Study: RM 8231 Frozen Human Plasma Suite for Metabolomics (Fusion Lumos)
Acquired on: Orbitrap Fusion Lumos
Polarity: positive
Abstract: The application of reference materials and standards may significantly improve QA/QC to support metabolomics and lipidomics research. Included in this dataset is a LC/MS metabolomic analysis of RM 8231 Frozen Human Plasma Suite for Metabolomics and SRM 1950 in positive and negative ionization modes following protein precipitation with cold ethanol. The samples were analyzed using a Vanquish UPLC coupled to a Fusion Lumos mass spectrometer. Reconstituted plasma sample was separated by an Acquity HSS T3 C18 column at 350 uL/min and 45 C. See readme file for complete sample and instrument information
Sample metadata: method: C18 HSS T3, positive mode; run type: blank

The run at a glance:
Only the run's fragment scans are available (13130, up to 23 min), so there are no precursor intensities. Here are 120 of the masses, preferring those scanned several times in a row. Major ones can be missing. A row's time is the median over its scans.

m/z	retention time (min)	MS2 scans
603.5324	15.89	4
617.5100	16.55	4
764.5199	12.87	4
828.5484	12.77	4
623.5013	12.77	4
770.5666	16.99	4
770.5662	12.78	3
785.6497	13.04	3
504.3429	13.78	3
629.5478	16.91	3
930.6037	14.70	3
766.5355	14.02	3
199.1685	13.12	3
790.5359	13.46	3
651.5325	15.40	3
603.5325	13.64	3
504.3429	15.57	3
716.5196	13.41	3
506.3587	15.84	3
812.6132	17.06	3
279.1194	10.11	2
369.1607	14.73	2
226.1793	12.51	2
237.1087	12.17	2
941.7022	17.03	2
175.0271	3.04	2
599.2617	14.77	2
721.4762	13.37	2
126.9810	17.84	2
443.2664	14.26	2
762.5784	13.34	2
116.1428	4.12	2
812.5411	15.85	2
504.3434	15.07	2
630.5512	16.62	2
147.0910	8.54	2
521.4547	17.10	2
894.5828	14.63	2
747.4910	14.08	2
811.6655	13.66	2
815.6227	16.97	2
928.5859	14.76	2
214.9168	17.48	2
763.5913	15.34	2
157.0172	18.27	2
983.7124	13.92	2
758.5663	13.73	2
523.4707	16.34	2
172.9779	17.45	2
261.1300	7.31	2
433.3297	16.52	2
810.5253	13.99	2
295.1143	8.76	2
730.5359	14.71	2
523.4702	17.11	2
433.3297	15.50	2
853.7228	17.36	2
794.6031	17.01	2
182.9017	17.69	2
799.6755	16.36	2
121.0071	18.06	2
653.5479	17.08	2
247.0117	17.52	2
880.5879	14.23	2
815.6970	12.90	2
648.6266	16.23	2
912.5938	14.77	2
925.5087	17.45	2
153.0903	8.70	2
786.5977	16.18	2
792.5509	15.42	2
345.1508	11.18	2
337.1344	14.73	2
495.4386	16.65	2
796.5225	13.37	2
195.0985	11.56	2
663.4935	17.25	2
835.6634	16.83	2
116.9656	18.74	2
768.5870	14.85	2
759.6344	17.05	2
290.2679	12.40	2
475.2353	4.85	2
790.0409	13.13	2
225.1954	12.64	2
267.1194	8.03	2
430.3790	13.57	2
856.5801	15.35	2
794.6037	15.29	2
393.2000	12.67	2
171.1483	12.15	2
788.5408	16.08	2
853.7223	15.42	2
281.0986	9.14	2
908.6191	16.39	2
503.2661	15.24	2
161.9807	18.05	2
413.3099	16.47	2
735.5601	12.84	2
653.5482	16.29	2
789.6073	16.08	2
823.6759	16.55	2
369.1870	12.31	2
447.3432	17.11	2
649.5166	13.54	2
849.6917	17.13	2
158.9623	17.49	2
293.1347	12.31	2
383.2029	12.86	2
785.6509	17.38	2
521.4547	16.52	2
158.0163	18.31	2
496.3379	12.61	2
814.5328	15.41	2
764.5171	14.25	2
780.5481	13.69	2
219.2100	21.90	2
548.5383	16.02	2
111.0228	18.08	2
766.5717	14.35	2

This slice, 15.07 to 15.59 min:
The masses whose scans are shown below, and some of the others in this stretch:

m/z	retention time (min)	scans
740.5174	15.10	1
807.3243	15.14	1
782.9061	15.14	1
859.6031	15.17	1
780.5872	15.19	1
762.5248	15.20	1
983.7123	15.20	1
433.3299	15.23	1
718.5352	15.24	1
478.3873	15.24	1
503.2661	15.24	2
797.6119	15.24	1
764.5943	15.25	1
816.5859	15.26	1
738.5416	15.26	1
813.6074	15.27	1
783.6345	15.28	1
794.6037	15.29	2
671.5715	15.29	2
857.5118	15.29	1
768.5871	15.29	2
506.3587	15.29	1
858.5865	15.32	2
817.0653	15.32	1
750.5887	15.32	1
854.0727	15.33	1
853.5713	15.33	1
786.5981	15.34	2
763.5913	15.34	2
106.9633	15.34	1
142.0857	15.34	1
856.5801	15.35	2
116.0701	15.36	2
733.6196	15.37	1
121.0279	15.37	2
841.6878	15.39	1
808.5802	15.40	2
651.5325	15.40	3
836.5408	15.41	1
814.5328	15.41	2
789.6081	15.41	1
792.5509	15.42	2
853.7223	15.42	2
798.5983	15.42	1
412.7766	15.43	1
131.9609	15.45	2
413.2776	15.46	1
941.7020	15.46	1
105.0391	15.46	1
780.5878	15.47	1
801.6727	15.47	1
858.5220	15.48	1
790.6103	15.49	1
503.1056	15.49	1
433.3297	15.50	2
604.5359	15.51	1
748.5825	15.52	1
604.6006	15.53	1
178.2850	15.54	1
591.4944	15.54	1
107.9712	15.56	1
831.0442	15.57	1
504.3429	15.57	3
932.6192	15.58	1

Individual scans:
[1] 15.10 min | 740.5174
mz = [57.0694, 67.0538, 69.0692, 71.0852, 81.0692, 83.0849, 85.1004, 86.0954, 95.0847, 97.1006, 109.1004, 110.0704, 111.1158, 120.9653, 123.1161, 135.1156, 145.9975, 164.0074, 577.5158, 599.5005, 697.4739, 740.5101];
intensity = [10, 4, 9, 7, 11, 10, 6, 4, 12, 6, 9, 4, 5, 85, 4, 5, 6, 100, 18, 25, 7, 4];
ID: C39H76NNaO8P+; most likely C39H76NO8P as [M+Na]+. No structure assigned. Class: Glycerophospholipids.
Annotated peaks: 740.5101 = C39H76NNaO8P+ precursor; 697.4739 = C37H71NaO8P+ (loss of C2H5N); 577.5158 = C37H69O4+; 164.0074 = C2H8NNaO4P+; 145.9975 = C2H6NNaO3P+; 135.1156 = C10H15+; 111.1158 = C8H15+; 109.1004 = C8H13+; 97.1006 = C7H13+; 95.0847 = C7H11+; 85.1004 = C6H13+; 83.0849 = C6H11+; 81.0692 = C6H9+; 71.0852 = C5H11+; 69.0692 = C5H9+; 67.0538 = C5H7+; 57.0694 = C4H9+

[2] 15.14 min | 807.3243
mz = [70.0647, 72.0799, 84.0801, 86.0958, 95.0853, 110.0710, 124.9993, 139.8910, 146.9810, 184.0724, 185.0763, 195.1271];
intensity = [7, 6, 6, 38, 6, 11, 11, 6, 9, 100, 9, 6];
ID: Fragments with one fitting formula: 95.0853 C7H11+, 86.0958 C5H12N+, 84.0801 C5H10N+, 72.0799 C4H10N+, 70.0647 C4H8N+.

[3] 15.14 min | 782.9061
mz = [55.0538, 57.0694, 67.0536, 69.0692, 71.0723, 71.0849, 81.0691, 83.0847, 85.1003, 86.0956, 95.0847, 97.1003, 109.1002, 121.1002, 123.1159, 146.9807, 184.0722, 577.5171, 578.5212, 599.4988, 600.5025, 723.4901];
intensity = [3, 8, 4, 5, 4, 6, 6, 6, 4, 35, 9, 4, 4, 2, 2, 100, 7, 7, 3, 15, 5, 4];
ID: Fragments with one fitting formula: 95.0847 C7H11+, 86.0956 C5H12N+, 83.0847 C6H11+, 81.0691 C6H9+, 71.0849 C5H11+, 57.0694 C4H9+.

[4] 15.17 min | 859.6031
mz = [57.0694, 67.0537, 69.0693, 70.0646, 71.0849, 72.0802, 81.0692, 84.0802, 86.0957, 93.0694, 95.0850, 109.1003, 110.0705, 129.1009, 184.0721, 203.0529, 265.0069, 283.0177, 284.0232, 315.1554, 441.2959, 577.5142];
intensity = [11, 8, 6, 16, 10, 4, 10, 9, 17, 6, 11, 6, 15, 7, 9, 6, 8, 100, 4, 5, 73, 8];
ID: Fragments with one fitting formula: 129.1009 C6H13N2O+, 110.0705 C5H8N3+, 109.1003 C8H13+, 95.0850 C7H11+, 93.0694 C7H9+, 86.0957 C5H12N+, 84.0802 C5H10N+, 81.0692 C6H9+, 71.0849 C5H11+, 70.0646 C4H8N+, 69.0693 C5H9+, 67.0537 C5H7+, 57.0694 C4H9+.

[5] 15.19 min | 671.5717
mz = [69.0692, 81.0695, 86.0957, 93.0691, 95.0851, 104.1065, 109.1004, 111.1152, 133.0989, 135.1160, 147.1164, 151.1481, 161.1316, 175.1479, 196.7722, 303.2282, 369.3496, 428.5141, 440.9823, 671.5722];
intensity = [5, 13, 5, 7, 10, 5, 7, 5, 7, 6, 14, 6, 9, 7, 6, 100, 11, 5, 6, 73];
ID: A weak lead: CE 18:2, C45H76O2, [M+Na]+.
Annotated peaks: 671.5722 = C45H76NaO2+ precursor; 369.3496 = C27H45+; 303.2282 = C18H32NaO2+; 161.1316 = C12H17+; 147.1164 = C11H15+; 135.1160 = C10H15+; 111.1152 = C8H15+; 109.1004 = C8H13+; 95.0851 = C7H11+; 93.0691 = C7H9+; 81.0695 = C6H9+; 69.0692 = C5H9+

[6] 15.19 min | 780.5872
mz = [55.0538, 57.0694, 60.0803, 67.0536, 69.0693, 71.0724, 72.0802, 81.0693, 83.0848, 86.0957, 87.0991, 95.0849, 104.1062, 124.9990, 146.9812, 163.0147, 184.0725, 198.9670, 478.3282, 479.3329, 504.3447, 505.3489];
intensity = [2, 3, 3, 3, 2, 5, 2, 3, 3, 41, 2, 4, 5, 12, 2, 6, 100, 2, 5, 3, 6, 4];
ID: Tentative composition C45H83NO7P+. This ion alone may not settle the call.
Annotated peaks: 184.0725 = C5H15NO4P+; 163.0147 = C5H8O4P+; 124.9990 = C2H6O4P+; 104.1062 = C5H14NO+; 95.0849 = C7H11+; 86.0957 = C5H12N+

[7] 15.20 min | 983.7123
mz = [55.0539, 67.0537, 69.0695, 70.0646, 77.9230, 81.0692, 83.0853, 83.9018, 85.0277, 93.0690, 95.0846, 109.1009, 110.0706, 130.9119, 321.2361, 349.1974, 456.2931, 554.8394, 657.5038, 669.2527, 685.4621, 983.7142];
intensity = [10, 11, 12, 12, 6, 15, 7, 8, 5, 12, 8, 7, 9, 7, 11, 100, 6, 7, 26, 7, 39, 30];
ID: Fragments with one fitting formula: 110.0706 C5H8N3+, 109.1009 C8H13+, 95.0846 C7H11+, 93.0690 C7H9+, 85.0277 C4H5O2+, 83.0853 C6H11+, 81.0692 C6H9+, 70.0646 C4H8N+, 69.0695 C5H9+, 67.0537 C5H7+, 55.0539 C4H7+.

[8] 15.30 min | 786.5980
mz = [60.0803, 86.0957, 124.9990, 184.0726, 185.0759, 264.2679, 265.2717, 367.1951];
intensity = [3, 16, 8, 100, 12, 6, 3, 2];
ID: Lipid: PC 36:2 (C44H84NO8P, [M+H]+). Sum composition; the individual chains are not resolved.
Annotated peaks: 184.0726 = C5H15NO4P+; 124.9990 = C2H6O4P+; 86.0957 = C5H12N+

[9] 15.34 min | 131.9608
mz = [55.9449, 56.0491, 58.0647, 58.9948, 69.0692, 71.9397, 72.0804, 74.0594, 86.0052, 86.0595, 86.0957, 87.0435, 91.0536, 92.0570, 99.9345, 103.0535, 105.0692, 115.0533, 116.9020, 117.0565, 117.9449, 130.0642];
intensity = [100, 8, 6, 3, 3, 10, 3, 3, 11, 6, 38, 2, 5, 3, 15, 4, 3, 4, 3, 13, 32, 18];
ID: Reads as inorganic or metal-containing ion. A better scan would help confirm this.

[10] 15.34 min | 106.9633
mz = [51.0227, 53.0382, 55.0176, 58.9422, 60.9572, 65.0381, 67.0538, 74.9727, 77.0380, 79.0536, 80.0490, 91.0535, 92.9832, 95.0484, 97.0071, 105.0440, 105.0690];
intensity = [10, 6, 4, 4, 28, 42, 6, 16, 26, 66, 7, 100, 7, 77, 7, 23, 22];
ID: Mass differences fit CH2O2 to 60.9572.

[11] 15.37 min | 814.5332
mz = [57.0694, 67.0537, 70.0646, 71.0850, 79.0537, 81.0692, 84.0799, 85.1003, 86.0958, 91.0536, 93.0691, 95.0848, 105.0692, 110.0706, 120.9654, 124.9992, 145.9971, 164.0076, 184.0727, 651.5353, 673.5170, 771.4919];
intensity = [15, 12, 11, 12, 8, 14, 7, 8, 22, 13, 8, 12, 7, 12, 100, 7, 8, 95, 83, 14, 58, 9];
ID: Tentative composition C45H78NNaO8P+. Class: Glycerophospholipids.
Annotated peaks: 164.0076 = C2H8NNaO4P+; 145.9971 = C2H6NNaO3P+; 105.0692 = C8H9+; 95.0848 = C7H11+; 93.0691 = C7H9+; 91.0536 = C7H7+; 86.0958 = C5H12N+; 85.1003 = C6H13+; 84.0799 = C5H10N+; 81.0692 = C6H9+; 79.0537 = C6H7+; 71.0850 = C5H11+; 70.0646 = C4H8N+; 67.0537 = C5H7+; 57.0694 = C4H9+

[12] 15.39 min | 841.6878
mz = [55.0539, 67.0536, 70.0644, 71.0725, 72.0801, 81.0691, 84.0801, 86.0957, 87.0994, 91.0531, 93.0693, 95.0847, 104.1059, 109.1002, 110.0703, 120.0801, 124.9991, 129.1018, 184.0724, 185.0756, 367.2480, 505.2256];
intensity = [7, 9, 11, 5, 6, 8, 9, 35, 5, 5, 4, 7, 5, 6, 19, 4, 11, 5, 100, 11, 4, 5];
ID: Fragments with one fitting formula: 129.1018 C6H13N2O+, 110.0703 C5H8N3+, 109.1002 C8H13+, 95.0847 C7H11+, 91.0531 C7H7+, 86.0957 C5H12N+, 84.0801 C5H10N+, 81.0691 C6H9+, 72.0801 C4H10N+, 70.0644 C4H8N+, 67.0536 C5H7+, 55.0539 C4H7+.

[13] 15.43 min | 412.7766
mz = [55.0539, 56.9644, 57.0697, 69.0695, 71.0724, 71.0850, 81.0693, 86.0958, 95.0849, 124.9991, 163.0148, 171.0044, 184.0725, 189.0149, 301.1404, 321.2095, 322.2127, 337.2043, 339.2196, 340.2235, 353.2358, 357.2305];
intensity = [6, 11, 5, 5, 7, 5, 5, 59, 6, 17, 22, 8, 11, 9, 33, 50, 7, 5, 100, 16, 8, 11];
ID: Fragments with one fitting formula: 95.0849 C7H11+, 86.0958 C5H12N+, 69.0695 C5H9+, 55.0539 C4H7+.

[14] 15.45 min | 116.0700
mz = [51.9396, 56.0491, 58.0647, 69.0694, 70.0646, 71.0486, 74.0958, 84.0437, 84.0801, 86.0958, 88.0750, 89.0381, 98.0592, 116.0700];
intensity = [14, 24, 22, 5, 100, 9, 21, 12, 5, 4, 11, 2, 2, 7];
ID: [M+H]+ of C5H9NO2; best candidate, uncertain: Proline, O=C(O)C1CCCN1. Class: Carboxylic acids and derivatives.
Ranked candidates for C5H9NO2 [M+H]+: 68% Proline, O=C(O)C1CCCN1; 32% not listed
Annotated peaks: 116.0700 = C5H10NO2+ precursor; 88.0750 = C4H10NO+ (loss of CO); 84.0437 = C4H6NO+ (loss of CH4O); 71.0486 = C4H7O+ (loss of CH3NO); 70.0646 = C4H8N+ (loss of CH2O2); 58.0647 = C3H8N+ (loss of C2H2O2); 56.0491 = C3H6N+ (loss of C2H4O2)

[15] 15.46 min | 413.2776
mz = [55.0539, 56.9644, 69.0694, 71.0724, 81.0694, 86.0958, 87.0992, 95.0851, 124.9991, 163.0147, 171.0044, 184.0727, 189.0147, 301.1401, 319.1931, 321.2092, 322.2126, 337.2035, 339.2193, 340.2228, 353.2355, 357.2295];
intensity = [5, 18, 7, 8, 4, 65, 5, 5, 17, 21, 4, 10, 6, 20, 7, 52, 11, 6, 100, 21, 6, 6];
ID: Fragments with one fitting formula: 86.0958 C5H12N+, 69.0694 C5H9+, 55.0539 C4H7+.

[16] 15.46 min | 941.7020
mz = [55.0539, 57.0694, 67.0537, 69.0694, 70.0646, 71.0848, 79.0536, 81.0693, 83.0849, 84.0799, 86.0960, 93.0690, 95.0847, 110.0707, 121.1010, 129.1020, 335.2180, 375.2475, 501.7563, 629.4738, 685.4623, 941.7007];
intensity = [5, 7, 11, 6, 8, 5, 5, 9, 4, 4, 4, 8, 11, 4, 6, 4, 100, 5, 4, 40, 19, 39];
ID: Tentative composition C55H98NaO10+.
Annotated peaks: 941.7007 = C55H98NaO10+ precursor; 685.4623 = C39H66NaO8+; 629.4738 = C39H65O6+; 375.2475 = C21H36NaO4+; 335.2180 = C18H32NaO4+; 121.1010 = C9H13+; 95.0847 = C7H11+; 93.0690 = C7H9+; 83.0849 = C6H11+; 81.0693 = C6H9+; 79.0536 = C6H7+; 71.0848 = C5H11+; 69.0694 = C5H9+; 67.0537 = C5H7+; 57.0694 = C4H9+; 55.0539 = C4H7+

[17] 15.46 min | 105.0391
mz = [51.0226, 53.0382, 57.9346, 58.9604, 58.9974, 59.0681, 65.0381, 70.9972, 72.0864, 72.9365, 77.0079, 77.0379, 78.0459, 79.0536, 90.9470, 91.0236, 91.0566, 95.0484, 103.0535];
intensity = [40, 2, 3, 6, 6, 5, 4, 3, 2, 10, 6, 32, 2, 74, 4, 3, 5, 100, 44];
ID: Unassigned.

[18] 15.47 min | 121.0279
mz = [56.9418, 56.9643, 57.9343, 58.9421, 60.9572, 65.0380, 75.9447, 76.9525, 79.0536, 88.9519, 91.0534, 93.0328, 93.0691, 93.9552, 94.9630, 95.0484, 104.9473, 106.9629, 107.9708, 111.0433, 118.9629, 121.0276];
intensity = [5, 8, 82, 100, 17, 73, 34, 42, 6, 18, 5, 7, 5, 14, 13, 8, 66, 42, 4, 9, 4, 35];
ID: Tentative composition C7H5O2+. Much of the strong signal is not assigned to this ion.

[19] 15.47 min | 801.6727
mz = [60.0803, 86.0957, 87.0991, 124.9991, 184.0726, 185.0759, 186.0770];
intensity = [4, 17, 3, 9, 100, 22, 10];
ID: A weak lead: SM 41:2;O2, C46H91N2O6P, [M+H]+. The selected precursor is its M+2 isotope peak.

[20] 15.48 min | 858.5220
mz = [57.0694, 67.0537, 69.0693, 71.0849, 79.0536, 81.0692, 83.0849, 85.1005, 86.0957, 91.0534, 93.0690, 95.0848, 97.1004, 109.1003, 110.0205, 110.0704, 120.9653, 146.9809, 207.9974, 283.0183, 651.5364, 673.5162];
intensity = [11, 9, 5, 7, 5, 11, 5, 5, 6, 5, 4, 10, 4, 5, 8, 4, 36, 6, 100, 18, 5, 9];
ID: C46H78NNaO10P+; most likely C46H78NO10P as [M+Na]+. No structure assigned. Class: Glycerophospholipids.
Annotated peaks: 207.9974 = C3H8NNaO6P+; 146.9809 = C2H5NaO4P+; 110.0205 = C3H5NNaO2+; 109.1003 = C8H13+; 95.0848 = C7H11+; 93.0690 = C7H9+; 91.0534 = C7H7+; 86.0957 = C5H12N+; 85.1005 = C6H13+; 83.0849 = C6H11+; 81.0692 = C6H9+; 79.0536 = C6H7+; 71.0849 = C5H11+; 69.0693 = C5H9+; 67.0537 = C5H7+; 57.0694 = C4H9+

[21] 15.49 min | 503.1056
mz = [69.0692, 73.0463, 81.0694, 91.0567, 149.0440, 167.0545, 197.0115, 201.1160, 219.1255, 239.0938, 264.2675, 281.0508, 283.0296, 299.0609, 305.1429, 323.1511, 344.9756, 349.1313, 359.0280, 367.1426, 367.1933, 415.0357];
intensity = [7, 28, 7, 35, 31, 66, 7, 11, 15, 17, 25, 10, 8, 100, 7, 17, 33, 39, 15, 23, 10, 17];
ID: Fragments with one fitting formula: 81.0694 C6H9+, 69.0692 C5H9+.

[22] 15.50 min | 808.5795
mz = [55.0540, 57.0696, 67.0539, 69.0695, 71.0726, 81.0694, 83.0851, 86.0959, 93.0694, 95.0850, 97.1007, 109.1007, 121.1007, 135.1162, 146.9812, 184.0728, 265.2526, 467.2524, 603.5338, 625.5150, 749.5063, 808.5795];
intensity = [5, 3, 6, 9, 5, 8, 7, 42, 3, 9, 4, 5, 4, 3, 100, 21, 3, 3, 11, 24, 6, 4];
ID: Tentative composition C44H84NNaO8P+. Class: Glycerophospholipids.
Annotated peaks: 808.5795 = C44H84NNaO8P+ precursor; 749.5063 = C41H75NaO8P+ (loss of C3H9N); 625.5150 = C41H69O4+; 603.5338 = C42H69NO+•; 146.9812 = C2H5NaO4P+; 109.1007 = C8H13+; 97.1007 = C7H13+; 95.0850 = C7H11+; 86.0959 = C5H12N+; 83.0851 = C6H11+; 81.0694 = C6H9+; 69.0695 = C5H9+; 67.0539 = C5H7+; 55.0540 = C4H7+

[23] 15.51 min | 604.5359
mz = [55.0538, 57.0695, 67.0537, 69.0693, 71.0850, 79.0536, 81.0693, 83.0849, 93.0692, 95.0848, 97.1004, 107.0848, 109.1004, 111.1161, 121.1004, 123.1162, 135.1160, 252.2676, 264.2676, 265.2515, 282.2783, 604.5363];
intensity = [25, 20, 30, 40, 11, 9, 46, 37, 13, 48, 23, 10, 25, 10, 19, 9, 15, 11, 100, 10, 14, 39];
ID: Fragments with one fitting formula: 135.1160 C10H15+, 123.1162 C9H15+, 121.1004 C9H13+, 111.1161 C8H15+, 109.1004 C8H13+, 107.0848 C8H11+, 97.1004 C7H13+, 95.0848 C7H11+, 93.0692 C7H9+, 83.0849 C6H11+, 81.0693 C6H9+, 79.0536 C6H7+, 71.0850 C5H11+, 69.0693 C5H9+, 67.0537 C5H7+, 57.0695 C4H9+, 55.0538 C4H7+.

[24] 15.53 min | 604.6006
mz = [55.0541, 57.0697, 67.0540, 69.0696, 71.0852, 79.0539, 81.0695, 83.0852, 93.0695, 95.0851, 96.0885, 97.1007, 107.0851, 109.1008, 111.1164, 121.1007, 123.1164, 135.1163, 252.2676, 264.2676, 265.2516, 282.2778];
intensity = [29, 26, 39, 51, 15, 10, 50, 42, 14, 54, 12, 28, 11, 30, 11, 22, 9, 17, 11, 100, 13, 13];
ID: Cer 18:1;O2/22:0, C40H79NO3, [M+H-H2O]+; ceramide by its class-specific fragments.
Annotated peaks: 282.2778 = C18H36NO+; 265.2516 = C18H33O+; 264.2676 = C18H34N+; 252.2676 = C17H34N+; 135.1163 = C10H15+; 123.1164 = C9H15+; 121.1007 = C9H13+; 111.1164 = C8H15+; 109.1008 = C8H13+; 107.0851 = C8H11+; 97.1007 = C7H13+; 95.0851 = C7H11+; 93.0695 = C7H9+; 83.0852 = C6H11+; 81.0695 = C6H9+; 79.0539 = C6H7+; 71.0852 = C5H11+; 69.0696 = C5H9+; 67.0540 = C5H7+; 57.0697 = C4H9+; 55.0541 = C4H7+

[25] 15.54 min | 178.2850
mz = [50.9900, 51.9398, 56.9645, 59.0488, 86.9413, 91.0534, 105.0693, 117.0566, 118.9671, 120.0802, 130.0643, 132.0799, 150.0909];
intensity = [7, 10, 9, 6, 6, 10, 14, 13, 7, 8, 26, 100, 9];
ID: No annotation.

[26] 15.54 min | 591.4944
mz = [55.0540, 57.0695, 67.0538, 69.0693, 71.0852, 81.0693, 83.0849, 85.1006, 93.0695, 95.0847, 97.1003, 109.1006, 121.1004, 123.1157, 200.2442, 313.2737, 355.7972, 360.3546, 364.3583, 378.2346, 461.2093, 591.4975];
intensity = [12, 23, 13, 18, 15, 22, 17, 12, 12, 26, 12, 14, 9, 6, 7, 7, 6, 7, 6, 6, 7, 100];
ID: Fragments with one fitting formula: 123.1157 C9H15+, 121.1004 C9H13+, 109.1006 C8H13+, 97.1003 C7H13+, 95.0847 C7H11+, 93.0695 C7H9+, 85.1006 C6H13+, 83.0849 C6H11+, 81.0693 C6H9+, 71.0852 C5H11+, 69.0693 C5H9+, 67.0538 C5H7+, 57.0695 C4H9+, 55.0540 C4H7+. Candidate ion formulas, none certain: C37H67O5+ 0.19.

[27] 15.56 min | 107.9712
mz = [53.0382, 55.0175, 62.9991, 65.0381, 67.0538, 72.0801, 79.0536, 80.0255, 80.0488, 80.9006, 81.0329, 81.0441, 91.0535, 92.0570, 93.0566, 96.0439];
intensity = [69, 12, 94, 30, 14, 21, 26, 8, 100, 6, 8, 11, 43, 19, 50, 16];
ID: Not annotated.

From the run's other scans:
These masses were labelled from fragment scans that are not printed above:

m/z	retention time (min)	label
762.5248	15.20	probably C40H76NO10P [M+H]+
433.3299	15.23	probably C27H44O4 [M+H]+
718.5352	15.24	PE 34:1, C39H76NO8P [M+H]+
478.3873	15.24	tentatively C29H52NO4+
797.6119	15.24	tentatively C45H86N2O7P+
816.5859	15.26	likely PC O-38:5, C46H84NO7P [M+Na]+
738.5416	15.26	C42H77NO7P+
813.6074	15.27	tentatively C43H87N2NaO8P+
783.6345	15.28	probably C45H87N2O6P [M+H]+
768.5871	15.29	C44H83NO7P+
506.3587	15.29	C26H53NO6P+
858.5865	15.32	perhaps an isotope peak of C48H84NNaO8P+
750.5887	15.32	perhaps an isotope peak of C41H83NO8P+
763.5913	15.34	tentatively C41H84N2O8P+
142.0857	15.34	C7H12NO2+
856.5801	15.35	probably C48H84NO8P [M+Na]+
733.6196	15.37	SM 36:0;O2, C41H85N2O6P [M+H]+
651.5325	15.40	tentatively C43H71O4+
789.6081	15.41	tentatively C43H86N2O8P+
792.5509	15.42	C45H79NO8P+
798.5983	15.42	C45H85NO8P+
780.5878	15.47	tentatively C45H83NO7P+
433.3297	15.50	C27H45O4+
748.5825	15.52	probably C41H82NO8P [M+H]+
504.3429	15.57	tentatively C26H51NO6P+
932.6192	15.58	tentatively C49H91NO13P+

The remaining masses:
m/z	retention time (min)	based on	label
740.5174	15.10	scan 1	probably C39H76NO8P [M+Na]+
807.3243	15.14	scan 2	unlabelled
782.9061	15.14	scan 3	unlabelled
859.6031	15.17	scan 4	unlabelled
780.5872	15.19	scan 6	tentatively C45H83NO7P+
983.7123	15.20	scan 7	unlabelled
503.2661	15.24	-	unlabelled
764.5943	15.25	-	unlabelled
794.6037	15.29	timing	probably [M+H]+ of the molecule that gives 816.5859 (likely PC O-38:5)
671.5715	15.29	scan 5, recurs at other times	tentatively CE 18:2, C45H76O2 [M+Na]+ (perhaps background, or a peak's tail)
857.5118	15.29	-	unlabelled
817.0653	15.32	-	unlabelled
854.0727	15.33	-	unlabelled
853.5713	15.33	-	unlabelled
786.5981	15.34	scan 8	PC 36:2, C44H84NO8P [M+H]+
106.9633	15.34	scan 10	unlabelled
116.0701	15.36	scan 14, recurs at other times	tentatively Proline, C5H9NO2 [M+H]+ (perhaps background, or a peak's tail)
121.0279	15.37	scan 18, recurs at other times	tentatively C7H5O2+ (the spectrum may be mixed) (perhaps background, or a peak's tail)
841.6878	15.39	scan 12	unlabelled
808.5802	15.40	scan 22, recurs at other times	tentatively C44H84NNaO8P+ (perhaps background, or a peak's tail)
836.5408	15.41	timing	probably [M+H]+ of the molecule that gives 858.5220 (C46H78NO10P)
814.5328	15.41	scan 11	tentatively C45H78NNaO8P+
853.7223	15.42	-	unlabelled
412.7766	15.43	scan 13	unlabelled
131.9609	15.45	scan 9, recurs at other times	probably an inorganic or metal-containing ion (perhaps background, or a peak's tail)
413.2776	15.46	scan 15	unlabelled
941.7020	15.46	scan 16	tentatively C55H98NaO10+
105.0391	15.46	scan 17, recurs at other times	unlabelled (perhaps background, or a peak's tail)
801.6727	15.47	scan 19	perhaps an isotope peak of C46H92N2O6P+
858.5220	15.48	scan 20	probably C46H78NO10P [M+Na]+
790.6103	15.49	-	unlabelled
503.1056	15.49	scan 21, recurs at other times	unlabelled (perhaps background, or a peak's tail)
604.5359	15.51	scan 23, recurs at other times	unlabelled (perhaps background, or a peak's tail)
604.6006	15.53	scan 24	Cer 18:1;O2/22:0, C40H79NO3 [M+H-H2O]+
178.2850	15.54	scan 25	unlabelled
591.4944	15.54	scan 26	unlabelled
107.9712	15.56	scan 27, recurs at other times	unlabelled (perhaps background, or a peak's tail)
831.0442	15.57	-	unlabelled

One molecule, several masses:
- At 15.26 min, 2 masses probably come from one molecule, likely PC O-38:5 (C46H84NO7P): 816.5859 [M+Na]+ and 794.6037 [M+H]+.
- At 15.48 min, 2 masses probably come from one molecule, C46H78NO10P: 858.5220 [M+Na]+ and 836.5408 [M+H]+.